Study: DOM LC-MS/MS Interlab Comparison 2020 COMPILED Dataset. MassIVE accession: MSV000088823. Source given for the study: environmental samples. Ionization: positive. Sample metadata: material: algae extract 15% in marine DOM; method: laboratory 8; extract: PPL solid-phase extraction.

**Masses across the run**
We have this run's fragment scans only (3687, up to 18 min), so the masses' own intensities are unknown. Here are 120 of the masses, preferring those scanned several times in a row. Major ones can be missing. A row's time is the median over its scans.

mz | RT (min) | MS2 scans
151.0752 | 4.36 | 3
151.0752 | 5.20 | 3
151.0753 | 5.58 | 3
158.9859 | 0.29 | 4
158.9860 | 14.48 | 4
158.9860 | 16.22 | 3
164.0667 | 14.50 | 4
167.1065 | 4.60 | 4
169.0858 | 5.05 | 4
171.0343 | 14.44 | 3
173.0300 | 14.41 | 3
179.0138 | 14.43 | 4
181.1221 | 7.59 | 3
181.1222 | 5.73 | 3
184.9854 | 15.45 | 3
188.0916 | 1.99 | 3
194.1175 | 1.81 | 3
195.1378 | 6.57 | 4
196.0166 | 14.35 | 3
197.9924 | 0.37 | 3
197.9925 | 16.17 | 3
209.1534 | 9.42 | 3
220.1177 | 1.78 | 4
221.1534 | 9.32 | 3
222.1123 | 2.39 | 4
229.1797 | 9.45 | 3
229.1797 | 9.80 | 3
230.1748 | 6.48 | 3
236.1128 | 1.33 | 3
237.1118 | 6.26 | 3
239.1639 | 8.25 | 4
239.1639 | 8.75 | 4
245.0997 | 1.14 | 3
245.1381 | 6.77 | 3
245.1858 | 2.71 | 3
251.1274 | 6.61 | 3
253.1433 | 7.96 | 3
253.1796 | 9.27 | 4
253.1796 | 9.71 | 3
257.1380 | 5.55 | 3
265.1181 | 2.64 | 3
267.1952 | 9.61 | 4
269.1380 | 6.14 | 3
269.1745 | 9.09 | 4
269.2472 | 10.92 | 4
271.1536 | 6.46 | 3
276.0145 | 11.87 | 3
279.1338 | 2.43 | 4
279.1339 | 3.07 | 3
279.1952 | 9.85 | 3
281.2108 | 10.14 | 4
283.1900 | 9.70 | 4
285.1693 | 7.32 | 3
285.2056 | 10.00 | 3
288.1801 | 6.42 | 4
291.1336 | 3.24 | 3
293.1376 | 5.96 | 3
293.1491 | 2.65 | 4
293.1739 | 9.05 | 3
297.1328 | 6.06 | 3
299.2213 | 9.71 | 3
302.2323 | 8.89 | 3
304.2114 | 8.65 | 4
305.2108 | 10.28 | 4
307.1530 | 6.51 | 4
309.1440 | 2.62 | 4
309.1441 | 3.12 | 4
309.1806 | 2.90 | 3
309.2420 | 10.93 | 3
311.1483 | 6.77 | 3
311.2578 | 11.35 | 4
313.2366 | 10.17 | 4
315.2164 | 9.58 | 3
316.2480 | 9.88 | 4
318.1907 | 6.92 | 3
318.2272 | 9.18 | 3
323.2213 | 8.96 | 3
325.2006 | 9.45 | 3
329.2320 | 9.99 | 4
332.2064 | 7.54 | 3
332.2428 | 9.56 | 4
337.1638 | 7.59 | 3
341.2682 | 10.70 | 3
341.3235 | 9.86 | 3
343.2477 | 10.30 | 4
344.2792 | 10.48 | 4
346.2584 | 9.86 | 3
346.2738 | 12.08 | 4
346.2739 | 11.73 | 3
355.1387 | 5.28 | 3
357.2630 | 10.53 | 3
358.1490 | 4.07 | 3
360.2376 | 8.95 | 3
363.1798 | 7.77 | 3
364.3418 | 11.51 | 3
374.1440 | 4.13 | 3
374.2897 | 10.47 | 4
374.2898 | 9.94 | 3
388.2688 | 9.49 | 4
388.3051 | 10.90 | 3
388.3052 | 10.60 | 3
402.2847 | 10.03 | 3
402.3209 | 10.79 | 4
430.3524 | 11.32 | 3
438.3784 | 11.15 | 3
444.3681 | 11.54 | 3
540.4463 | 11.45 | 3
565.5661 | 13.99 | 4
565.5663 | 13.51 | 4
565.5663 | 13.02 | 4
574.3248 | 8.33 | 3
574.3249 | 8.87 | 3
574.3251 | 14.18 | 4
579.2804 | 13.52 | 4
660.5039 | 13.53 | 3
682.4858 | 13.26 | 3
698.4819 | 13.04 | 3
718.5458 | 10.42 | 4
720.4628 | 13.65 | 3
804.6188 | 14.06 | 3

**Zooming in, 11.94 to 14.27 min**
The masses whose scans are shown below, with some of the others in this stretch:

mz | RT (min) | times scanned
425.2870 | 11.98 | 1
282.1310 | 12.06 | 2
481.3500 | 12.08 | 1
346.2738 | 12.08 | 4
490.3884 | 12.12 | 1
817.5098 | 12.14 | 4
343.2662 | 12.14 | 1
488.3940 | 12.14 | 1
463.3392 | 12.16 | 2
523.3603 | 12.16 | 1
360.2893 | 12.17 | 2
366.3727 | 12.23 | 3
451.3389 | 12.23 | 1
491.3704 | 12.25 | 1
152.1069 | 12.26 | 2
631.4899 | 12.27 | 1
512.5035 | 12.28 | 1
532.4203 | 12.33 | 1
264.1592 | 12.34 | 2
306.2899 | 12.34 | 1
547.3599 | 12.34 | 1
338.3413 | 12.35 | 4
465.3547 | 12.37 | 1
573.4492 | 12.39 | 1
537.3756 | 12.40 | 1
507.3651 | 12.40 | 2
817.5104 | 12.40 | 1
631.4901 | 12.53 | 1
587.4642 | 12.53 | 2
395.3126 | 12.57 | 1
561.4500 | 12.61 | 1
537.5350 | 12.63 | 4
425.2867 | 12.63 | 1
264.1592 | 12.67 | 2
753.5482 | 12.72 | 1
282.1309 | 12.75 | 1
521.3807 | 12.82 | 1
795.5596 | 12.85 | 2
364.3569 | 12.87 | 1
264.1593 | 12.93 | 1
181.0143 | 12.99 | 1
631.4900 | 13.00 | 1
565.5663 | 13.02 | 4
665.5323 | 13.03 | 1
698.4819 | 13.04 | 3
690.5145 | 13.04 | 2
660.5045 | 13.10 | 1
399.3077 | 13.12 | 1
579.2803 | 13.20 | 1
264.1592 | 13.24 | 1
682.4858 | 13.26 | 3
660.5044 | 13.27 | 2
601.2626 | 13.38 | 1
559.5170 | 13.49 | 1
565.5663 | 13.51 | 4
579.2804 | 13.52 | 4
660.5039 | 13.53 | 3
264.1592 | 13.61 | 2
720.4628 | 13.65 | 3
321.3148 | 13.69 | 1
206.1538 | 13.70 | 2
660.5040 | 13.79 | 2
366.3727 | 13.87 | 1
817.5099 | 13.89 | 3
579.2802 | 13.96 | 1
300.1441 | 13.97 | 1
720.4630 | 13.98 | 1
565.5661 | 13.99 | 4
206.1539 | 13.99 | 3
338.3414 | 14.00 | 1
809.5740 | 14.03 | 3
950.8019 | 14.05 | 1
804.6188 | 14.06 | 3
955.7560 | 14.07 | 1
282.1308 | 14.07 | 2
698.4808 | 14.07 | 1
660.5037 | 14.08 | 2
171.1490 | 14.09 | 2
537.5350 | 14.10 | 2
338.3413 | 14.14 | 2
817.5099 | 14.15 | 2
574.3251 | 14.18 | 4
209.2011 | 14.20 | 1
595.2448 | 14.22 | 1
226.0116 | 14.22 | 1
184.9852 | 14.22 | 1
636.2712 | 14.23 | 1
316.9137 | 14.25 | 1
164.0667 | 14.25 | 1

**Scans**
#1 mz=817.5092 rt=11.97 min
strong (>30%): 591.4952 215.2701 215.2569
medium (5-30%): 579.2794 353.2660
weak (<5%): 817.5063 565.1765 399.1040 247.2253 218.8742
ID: A weak lead: SQDG 32:0, C41H78O12S, [M+Na]+. A better scan would help confirm this. Confidence 0.64.
Annotated peaks: m/z 817.5063 C41H78NaO12S+ precursor | m/z 353.2660 C19H38NaO4+

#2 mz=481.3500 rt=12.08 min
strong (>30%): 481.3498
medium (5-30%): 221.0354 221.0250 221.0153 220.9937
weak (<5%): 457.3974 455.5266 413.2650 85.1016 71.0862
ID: Fragments with one fitting formula: 85.1016 C6H13+.

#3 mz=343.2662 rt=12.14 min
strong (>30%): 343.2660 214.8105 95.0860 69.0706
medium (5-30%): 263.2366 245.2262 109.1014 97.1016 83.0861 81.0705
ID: Best ion formula, uncertain: C20H39O2S+. Confidence 0.56.
Annotated peaks: m/z 343.2660 C20H39O2S+ precursor | m/z 263.2366 C18H31O+ | m/z 245.2262 C18H29+ | m/z 109.1014 C8H13+ | m/z 97.1016 C7H13+ | m/z 95.0860 C7H11+ | m/z 83.0861 C6H11+ | m/z 81.0705 C6H9+ | m/z 69.0706 C5H9+

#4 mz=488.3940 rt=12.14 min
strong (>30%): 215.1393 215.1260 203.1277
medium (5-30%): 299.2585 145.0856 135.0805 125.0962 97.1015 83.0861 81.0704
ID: Likely formula C27H50O6 ([M+NH4]+, ion C27H54NO6+). A better scan would help confirm this. Confidence 0.91.
Annotated peaks: m/z 299.2585 C18H35O3+ | m/z 203.1277 C10H19O4+ | m/z 145.0856 C7H13O3+ | m/z 135.0805 C9H11O+ | m/z 125.0962 C8H13O+ | m/z 97.1015 C7H13+ | m/z 83.0861 C6H11+ | m/z 81.0704 C6H9+

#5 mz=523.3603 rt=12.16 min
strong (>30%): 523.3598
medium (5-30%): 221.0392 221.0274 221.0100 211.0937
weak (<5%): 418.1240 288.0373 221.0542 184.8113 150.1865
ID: Composition C28H52NaO7+; not identified further. Another ion of the same compound would help confirm this.

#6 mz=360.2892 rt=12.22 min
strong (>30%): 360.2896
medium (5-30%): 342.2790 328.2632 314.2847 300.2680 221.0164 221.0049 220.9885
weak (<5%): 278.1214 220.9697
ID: Composition C23H38NO2+; not identified further.

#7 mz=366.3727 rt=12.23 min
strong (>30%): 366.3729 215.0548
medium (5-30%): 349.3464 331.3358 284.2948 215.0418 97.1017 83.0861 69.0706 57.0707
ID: Composition C24H48NO+; not identified further. Confidence 1.00. Likely class: Fatty Acyls.
Annotated peaks: m/z 366.3729 C24H48NO+ precursor | m/z 349.3464 C24H45O+ | m/z 331.3358 C24H43+ | m/z 284.2948 C18H38NO+ | m/z 97.1017 C7H13+ | m/z 83.0861 C6H11+ | m/z 69.0706 C5H9+ | m/z 57.0707 C4H9+

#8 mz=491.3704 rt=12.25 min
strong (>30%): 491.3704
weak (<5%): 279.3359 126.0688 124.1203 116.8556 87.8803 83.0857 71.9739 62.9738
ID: Composition C28H52NaO5+; not identified further. Another ion of the same compound would help confirm this.

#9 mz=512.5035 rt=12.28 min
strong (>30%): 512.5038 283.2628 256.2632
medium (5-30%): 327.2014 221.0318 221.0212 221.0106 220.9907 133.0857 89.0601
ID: Best ion formula, uncertain: C32H66NO3+. Confidence 0.78.
Annotated peaks: m/z 512.5038 C32H66NO3+ precursor | m/z 283.2628 C18H35O2+ | m/z 256.2632 C16H34NO+

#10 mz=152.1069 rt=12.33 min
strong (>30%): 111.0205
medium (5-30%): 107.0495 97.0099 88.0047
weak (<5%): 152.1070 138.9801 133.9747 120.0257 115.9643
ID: Best ion formula, uncertain: C9H14NO+. Some main peaks are unassigned, so the spectrum may be mixed.

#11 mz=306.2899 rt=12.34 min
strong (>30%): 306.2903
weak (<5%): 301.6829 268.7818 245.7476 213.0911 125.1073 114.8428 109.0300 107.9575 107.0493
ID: Best ion formula, uncertain: C19H36N3+. A better scan would help confirm this.

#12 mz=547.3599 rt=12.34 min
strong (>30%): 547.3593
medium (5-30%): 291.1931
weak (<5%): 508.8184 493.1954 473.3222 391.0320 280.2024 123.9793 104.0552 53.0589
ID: Composition C27H56KO8+; not identified further. Another ion of the same compound would help confirm this.

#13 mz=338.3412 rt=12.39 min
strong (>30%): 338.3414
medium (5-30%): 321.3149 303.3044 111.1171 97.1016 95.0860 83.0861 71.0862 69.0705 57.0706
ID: Likely formula C22H43NO ([M+H]+, ion C22H44NO+). Confidence 0.95. Likely class: Fatty Acyls.
Annotated peaks: m/z 338.3414 C22H44NO+ precursor | m/z 321.3149 C22H41O+ | m/z 303.3044 C22H39+ | m/z 111.1171 C8H15+ | m/z 97.1016 C7H13+ | m/z 95.0860 C7H11+ | m/z 83.0861 C6H11+ | m/z 71.0862 C5H11+ | m/z 69.0705 C5H9+ | m/z 57.0706 C4H9+

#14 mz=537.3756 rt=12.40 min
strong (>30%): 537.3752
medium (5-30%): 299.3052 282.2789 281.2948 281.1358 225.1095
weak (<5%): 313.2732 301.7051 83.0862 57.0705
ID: Best ion formula, uncertain: C29H54NaO7+.

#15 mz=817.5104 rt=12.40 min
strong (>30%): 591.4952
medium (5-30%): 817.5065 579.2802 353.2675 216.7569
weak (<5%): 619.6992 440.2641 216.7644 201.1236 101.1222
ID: Probably SQDG 32:0, C41H78O12S, as [M+Na]+. Another ion of the same compound would help confirm this. Confidence 0.76.
Annotated peaks: m/z 817.5065 C41H78NaO12S+ precursor | m/z 353.2675 C19H38NaO4+

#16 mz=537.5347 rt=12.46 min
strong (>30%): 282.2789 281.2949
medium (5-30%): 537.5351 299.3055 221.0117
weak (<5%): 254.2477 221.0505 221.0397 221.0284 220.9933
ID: [M+H]+ of C34H68N2O2; probably N-[2-(hexadecanoylamino)ethyl]hexadecanamide, CCCCCCCCCCCCCCCC(=O)NCCNC(=O)CCCCCCCCCCCCCCC or a near isomer. Confidence 0.72. Likely class: Fatty Acyls.
Annotated peaks: m/z 537.5351 C34H69N2O2+ precursor | m/z 299.3055 C18H39N2O+ | m/z 282.2789 C18H36NO+ | m/z 281.2949 C18H37N2+

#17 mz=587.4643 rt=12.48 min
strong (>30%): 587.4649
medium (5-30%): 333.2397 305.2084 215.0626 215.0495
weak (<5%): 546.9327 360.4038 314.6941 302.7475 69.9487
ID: Best ion formula, uncertain: C35H64NaO5+.
Annotated peaks: m/z 587.4649 C35H64NaO5+ precursor | m/z 333.2397 C19H34NaO3+ | m/z 305.2084 C17H30NaO3+

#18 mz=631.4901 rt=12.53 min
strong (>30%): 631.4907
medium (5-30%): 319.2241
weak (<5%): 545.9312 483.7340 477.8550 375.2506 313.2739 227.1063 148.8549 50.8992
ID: Best ion formula, uncertain: C37H68NaO6+.
Annotated peaks: m/z 631.4907 C37H68NaO6+ precursor | m/z 375.2506 C21H36NaO4+ | m/z 319.2241 C18H32NaO3+ | m/z 313.2739 C19H37O3+ | m/z 227.1063 C15H15O2+

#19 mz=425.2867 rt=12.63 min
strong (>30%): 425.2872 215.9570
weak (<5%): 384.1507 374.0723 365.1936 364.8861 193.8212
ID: Best ion formula, uncertain: C22H42NaO6+. Another ion of the same compound would help confirm this.

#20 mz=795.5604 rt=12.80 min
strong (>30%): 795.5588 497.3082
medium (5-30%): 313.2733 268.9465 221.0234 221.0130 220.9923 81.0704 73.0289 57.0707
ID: Likely formula C43H80O11 ([M+Na]+, ion C43H80NaO11+). A better scan would help confirm this. Confidence 0.75.
Annotated peaks: m/z 795.5588 C43H80NaO11+ precursor | m/z 497.3082 C25H46NaO8+ | m/z 313.2733 C19H37O3+ | m/z 220.9923 C6H5O9+ | m/z 81.0704 C6H9+ | m/z 73.0289 C3H5O2+ | m/z 57.0707 C4H9+

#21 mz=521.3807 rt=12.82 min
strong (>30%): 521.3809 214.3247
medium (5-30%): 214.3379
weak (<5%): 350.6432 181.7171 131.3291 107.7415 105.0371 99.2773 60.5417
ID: Composition C29H54NaO6+; not identified further. Another ion of the same compound would help confirm this.

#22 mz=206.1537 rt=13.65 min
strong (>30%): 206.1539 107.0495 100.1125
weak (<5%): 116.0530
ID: Likely formula C13H19NO ([M+H]+, ion C13H20NO+). Confidence 0.98. Likely class: Phenols.
Annotated peaks: m/z 206.1539 C13H20NO+ precursor | m/z 107.0495 C7H7O+ | m/z 100.1125 C6H14N+
Possible structures for C13H19NO [M+H]+ (probability): 2-[(cyclohexylamino)methyl]phenol, Oc1ccccc1CNC1CCCCC1 0.46 | not listed 0.54

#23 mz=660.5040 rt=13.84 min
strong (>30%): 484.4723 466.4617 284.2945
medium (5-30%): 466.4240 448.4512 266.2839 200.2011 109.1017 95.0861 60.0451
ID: Likely formula C36H69NO9 ([M+H]+, ion C36H70NO9+). Confidence 0.98.
Annotated peaks: m/z 484.4723 C30H62NO3+ | m/z 466.4617 C30H60NO2+ | m/z 448.4512 C30H58NO+ | m/z 284.2945 C18H38NO+ | m/z 266.2839 C18H36N+ | m/z 200.2011 C12H26NO+ | m/z 109.1017 C8H13+ | m/z 95.0861 C7H11+ | m/z 60.0451 C2H6NO+
Possible structures for C36H69NO9 [M+H]+ (probability): CCCCCCCCCCCCCCCC(O)C(COC1OC(C(=O)O)C(O)C(O)C1O)NC(=O)CCCCCCCCCCC (in silico) 0.20 | not listed 0.80

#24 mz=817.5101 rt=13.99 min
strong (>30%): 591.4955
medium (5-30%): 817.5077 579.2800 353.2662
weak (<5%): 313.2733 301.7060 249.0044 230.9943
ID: A weak lead: SQDG 32:0, C41H78O12S, [M+Na]+. Confidence 0.57.
Annotated peaks: m/z 817.5077 C41H78NaO12S+ precursor | m/z 353.2662 C19H38NaO4+

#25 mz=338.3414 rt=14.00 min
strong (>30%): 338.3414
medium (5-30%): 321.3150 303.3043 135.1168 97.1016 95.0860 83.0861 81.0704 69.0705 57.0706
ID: Likely formula C22H43NO ([M+H]+, ion C22H44NO+). Confidence 0.96. Likely class: Fatty Acyls.
Annotated peaks: m/z 338.3414 C22H44NO+ precursor | m/z 321.3150 C22H41O+ | m/z 303.3043 C22H39+ | m/z 135.1168 C10H15+ | m/z 97.1016 C7H13+ | m/z 95.0860 C7H11+ | m/z 83.0861 C6H11+ | m/z 81.0704 C6H9+ | m/z 69.0705 C5H9+ | m/z 57.0706 C4H9+

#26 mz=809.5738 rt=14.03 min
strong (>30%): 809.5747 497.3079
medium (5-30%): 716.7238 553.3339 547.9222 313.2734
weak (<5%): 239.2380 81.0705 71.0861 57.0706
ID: Fragments with one fitting formula: 71.0861 C5H11+.

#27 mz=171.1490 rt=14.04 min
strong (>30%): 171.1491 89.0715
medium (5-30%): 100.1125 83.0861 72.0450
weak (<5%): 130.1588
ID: Likely formula C9H18N2O ([M+H]+, ion C9H19N2O+). Confidence 0.89.
Annotated peaks: m/z 171.1491 C9H19N2O+ precursor | m/z 100.1125 C6H14N+ | m/z 89.0715 C3H9N2O+ | m/z 83.0861 C6H11+ | m/z 72.0450 C3H6NO+
Possible structures for C9H18N2O [M+H]+ (probability): 3-Cyclohexyl-1,1-dimethylurea, CN(C)C(=O)NC1CCCCC1 0.28 | not listed 0.72

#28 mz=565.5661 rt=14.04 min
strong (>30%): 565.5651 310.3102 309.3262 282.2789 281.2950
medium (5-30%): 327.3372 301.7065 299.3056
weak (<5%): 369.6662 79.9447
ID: [M+H]+ of C36H72N2O2; probably N-[2-(hexadecanoylamino)ethyl]octadecanamide, CCCCCCCCCCCCCCCCCC(=O)NCCNC(=O)CCCCCCCCCCCCCCC or a near isomer. Confidence 0.73. Likely class: Fatty Acyls.
Annotated peaks: m/z 565.5651 C36H73N2O2+ precursor | m/z 327.3372 C20H43N2O+ | m/z 310.3102 C20H40NO+ | m/z 309.3262 C20H41N2+ | m/z 299.3056 C18H39N2O+ | m/z 282.2789 C18H36NO+ | m/z 281.2950 C18H37N2+

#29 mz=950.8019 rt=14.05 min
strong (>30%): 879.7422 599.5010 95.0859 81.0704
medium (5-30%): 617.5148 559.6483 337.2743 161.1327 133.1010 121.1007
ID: Best ion formula, uncertain: C57H108NO9+. Another ion of the same compound would help confirm this.

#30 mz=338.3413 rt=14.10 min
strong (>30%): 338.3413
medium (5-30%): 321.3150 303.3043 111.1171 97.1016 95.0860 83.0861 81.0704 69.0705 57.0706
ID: Likely formula C22H43NO ([M+H]+, ion C22H44NO+). Confidence 0.96. Likely class: Fatty Acyls.
Annotated peaks: m/z 338.3413 C22H44NO+ precursor | m/z 321.3150 C22H41O+ | m/z 303.3043 C22H39+ | m/z 111.1171 C8H15+ | m/z 97.1016 C7H13+ | m/z 95.0860 C7H11+ | m/z 83.0861 C6H11+ | m/z 81.0704 C6H9+ | m/z 69.0705 C5H9+ | m/z 57.0706 C4H9+

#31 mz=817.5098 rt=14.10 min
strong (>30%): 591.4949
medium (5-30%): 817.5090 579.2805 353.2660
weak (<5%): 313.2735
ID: A weak lead: SQDG 32:0, C41H78O12S, [M+Na]+. Confidence 0.57.
Annotated peaks: m/z 817.5090 C41H78NaO12S+ precursor | m/z 579.2805 C25H48NaO11S+ | m/z 353.2660 C19H38NaO4+

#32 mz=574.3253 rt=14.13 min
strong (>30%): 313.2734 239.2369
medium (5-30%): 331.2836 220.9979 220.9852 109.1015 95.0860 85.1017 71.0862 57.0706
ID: A weak lead: SQMG 16:0, C25H48O11S, [M+NH4]+. Confidence 0.57.
Annotated peaks: m/z 313.2734 C19H37O3+ | m/z 239.2369 C16H31O+ | m/z 109.1015 C8H13+ | m/z 95.0860 C7H11+ | m/z 85.1017 C6H13+ | m/z 71.0862 C5H11+ | m/z 57.0706 C4H9+

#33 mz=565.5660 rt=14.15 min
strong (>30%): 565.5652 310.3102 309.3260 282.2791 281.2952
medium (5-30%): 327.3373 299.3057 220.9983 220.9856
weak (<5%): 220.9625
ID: [M+H]+ of C36H72N2O2; probably N-[2-(hexadecanoylamino)ethyl]octadecanamide, CCCCCCCCCCCCCCCCCC(=O)NCCNC(=O)CCCCCCCCCCCCCCC or a near isomer. Confidence 0.73.
Annotated peaks: m/z 565.5652 C36H73N2O2+ precursor | m/z 327.3373 C20H43N2O+ | m/z 310.3102 C20H40NO+ | m/z 309.3260 C20H41N2+ | m/z 299.3057 C18H39N2O+ | m/z 282.2791 C18H36NO+ | m/z 281.2952 C18H37N2+

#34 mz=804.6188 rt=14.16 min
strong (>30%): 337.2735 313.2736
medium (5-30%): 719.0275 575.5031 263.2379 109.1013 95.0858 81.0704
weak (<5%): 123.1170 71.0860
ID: Fragments with one fitting formula: 109.1013 C8H13+, 95.0858 C7H11+, 81.0704 C6H9+.

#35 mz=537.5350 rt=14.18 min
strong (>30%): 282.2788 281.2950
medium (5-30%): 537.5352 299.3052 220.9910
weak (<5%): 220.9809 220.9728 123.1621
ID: [M+H]+ of C34H68N2O2; probably N-[2-(hexadecanoylamino)ethyl]hexadecanamide, CCCCCCCCCCCCCCCC(=O)NCCNC(=O)CCCCCCCCCCCCCCC or a near isomer. Confidence 0.72. Likely class: Fatty Acyls.
Annotated peaks: m/z 537.5352 C34H69N2O2+ precursor | m/z 282.2788 C18H36NO+ | m/z 281.2950 C18H37N2+

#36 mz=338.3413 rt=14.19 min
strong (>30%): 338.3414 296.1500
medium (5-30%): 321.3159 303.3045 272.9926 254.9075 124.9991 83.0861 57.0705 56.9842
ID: Best ion formula, uncertain: C22H44NO+.

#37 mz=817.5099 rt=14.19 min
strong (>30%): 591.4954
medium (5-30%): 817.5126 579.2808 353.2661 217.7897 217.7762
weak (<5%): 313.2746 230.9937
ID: A weak lead: SQDG 32:0, C41H78O12S, [M+Na]+. Confidence 0.56.
Annotated peaks: m/z 817.5126 C41H78NaO12S+ precursor | m/z 579.2808 C25H48NaO11S+ | m/z 353.2661 C19H38NaO4+

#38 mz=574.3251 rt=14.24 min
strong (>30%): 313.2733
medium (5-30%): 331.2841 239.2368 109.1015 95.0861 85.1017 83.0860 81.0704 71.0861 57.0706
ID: A weak lead: SQMG 16:0, C25H48O11S, [M+NH4]+. Confidence 0.58.
Annotated peaks: m/z 331.2841 C19H39O4+ | m/z 313.2733 C19H37O3+ | m/z 239.2368 C16H31O+ | m/z 109.1015 C8H13+ | m/z 95.0861 C7H11+ | m/z 85.1017 C6H13+ | m/z 83.0860 C6H11+ | m/z 81.0704 C6H9+ | m/z 71.0861 C5H11+ | m/z 57.0706 C4H9+

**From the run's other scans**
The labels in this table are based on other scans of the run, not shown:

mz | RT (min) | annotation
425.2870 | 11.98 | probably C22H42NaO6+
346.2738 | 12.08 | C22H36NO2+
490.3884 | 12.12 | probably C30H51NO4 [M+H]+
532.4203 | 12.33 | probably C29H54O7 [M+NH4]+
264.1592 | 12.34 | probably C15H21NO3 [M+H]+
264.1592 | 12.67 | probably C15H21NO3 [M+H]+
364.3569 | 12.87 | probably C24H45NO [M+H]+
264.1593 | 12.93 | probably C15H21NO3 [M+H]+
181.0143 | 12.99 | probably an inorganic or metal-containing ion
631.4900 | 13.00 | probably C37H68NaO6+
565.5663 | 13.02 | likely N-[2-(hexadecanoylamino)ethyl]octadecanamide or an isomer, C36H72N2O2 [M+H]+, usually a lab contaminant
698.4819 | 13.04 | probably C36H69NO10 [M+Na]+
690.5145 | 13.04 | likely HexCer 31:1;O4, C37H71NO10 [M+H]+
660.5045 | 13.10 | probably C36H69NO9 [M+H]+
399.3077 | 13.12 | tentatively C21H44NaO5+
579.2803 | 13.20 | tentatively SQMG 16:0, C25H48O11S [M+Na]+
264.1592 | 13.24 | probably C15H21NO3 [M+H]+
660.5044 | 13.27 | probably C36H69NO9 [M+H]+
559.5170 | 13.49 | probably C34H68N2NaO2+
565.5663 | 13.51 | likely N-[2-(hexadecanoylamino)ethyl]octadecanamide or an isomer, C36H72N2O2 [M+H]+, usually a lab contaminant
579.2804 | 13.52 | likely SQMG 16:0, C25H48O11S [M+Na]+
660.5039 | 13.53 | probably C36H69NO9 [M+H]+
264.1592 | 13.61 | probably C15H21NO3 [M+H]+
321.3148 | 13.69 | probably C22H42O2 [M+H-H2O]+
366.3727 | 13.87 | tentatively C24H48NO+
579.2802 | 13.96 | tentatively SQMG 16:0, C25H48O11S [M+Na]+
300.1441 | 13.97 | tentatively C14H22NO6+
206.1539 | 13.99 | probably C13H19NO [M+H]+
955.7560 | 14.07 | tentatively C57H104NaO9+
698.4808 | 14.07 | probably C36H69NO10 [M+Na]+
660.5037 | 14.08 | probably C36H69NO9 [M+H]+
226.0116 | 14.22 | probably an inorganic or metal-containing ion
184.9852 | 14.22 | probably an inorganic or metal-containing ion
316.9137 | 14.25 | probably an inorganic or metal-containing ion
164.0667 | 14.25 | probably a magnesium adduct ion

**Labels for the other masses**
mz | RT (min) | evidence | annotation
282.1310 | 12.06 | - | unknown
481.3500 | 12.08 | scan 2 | unknown
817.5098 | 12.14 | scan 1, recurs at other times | tentatively SQDG 32:0, C41H78O12S [M+Na]+ (perhaps background, or a peak's tail)
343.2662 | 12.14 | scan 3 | tentatively C20H39O2S+
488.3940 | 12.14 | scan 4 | probably C27H50O6 [M+NH4]+
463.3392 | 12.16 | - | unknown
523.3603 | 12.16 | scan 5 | probably C28H52NaO7+
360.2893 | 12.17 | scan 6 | probably C23H38NO2+
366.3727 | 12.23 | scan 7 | C24H48NO+
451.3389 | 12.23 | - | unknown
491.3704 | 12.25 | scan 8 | probably C28H52NaO5+
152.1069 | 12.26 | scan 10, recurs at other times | tentatively C9H14NO+ (the spectrum may be mixed) (perhaps background, or a peak's tail)
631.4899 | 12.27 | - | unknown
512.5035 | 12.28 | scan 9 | tentatively C32H66NO3+
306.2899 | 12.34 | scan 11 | tentatively C19H36N3+
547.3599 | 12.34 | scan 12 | probably C27H56KO8+
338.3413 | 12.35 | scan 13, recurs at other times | probably C22H43NO [M+H]+ (perhaps background, or a peak's tail)
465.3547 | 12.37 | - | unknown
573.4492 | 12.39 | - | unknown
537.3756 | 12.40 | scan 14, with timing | probably [M+Na]+ of the molecule that gives 532.4203 (C29H54O7)
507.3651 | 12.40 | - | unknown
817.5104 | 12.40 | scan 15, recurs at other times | likely SQDG 32:0, C41H78O12S [M+Na]+ (perhaps background, or a peak's tail)
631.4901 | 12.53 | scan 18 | tentatively C37H68NaO6+
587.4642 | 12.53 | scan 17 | tentatively C35H64NaO5+
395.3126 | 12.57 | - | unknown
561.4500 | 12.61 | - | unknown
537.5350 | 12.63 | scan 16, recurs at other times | likely N-[2-(hexadecanoylamino)ethyl]hexadecanamide or an isomer, C34H68N2O2 [M+H]+, usually a lab contaminant (perhaps background, or a peak's tail)
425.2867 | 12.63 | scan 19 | tentatively C22H42NaO6+
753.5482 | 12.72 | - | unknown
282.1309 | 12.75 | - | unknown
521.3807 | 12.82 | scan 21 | probably C29H54NaO6+
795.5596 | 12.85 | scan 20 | probably C43H80O11 [M+Na]+
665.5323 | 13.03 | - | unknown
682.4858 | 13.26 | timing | probably [M+Na]+ of the molecule that gives 660.5044 (C36H69NO9)
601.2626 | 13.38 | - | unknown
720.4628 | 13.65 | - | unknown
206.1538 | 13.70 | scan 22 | probably C13H19NO [M+H]+
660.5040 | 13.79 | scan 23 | probably C36H69NO9 [M+H]+
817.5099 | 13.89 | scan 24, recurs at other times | tentatively SQDG 32:0, C41H78O12S [M+Na]+ (perhaps background, or a peak's tail)
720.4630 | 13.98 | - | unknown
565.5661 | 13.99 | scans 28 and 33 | likely N-[2-(hexadecanoylamino)ethyl]octadecanamide or an isomer, C36H72N2O2 [M+H]+, usually a lab contaminant
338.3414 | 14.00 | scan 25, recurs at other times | probably C22H43NO [M+H]+ (perhaps background, or a peak's tail)
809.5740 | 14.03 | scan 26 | unknown
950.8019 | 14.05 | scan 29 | tentatively C57H108NO9+
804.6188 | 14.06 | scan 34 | unknown
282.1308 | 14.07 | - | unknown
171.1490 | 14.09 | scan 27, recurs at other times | probably C9H18N2O [M+H]+ (perhaps background, or a peak's tail)
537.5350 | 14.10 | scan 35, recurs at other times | likely N-[2-(hexadecanoylamino)ethyl]hexadecanamide or an isomer, C34H68N2O2 [M+H]+, usually a lab contaminant (perhaps background, or a peak's tail)
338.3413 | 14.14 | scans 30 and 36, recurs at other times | probably C22H43NO [M+H]+ (perhaps background, or a peak's tail)
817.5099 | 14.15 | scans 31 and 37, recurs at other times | tentatively SQDG 32:0, C41H78O12S [M+Na]+ (perhaps background, or a peak's tail)
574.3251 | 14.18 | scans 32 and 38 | tentatively SQMG 16:0, C25H48O11S [M+NH4]+
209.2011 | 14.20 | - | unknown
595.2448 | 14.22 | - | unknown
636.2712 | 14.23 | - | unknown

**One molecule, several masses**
- At 12.33 min, 2 masses probably come from one molecule, C29H54O7: 532.4203 [M+NH4]+ and 537.3756 [M+Na]+.
- At 13.27 min, 2 masses probably come from one molecule, C36H69NO9: 660.5044 [M+H]+ and 682.4858 [M+Na]+.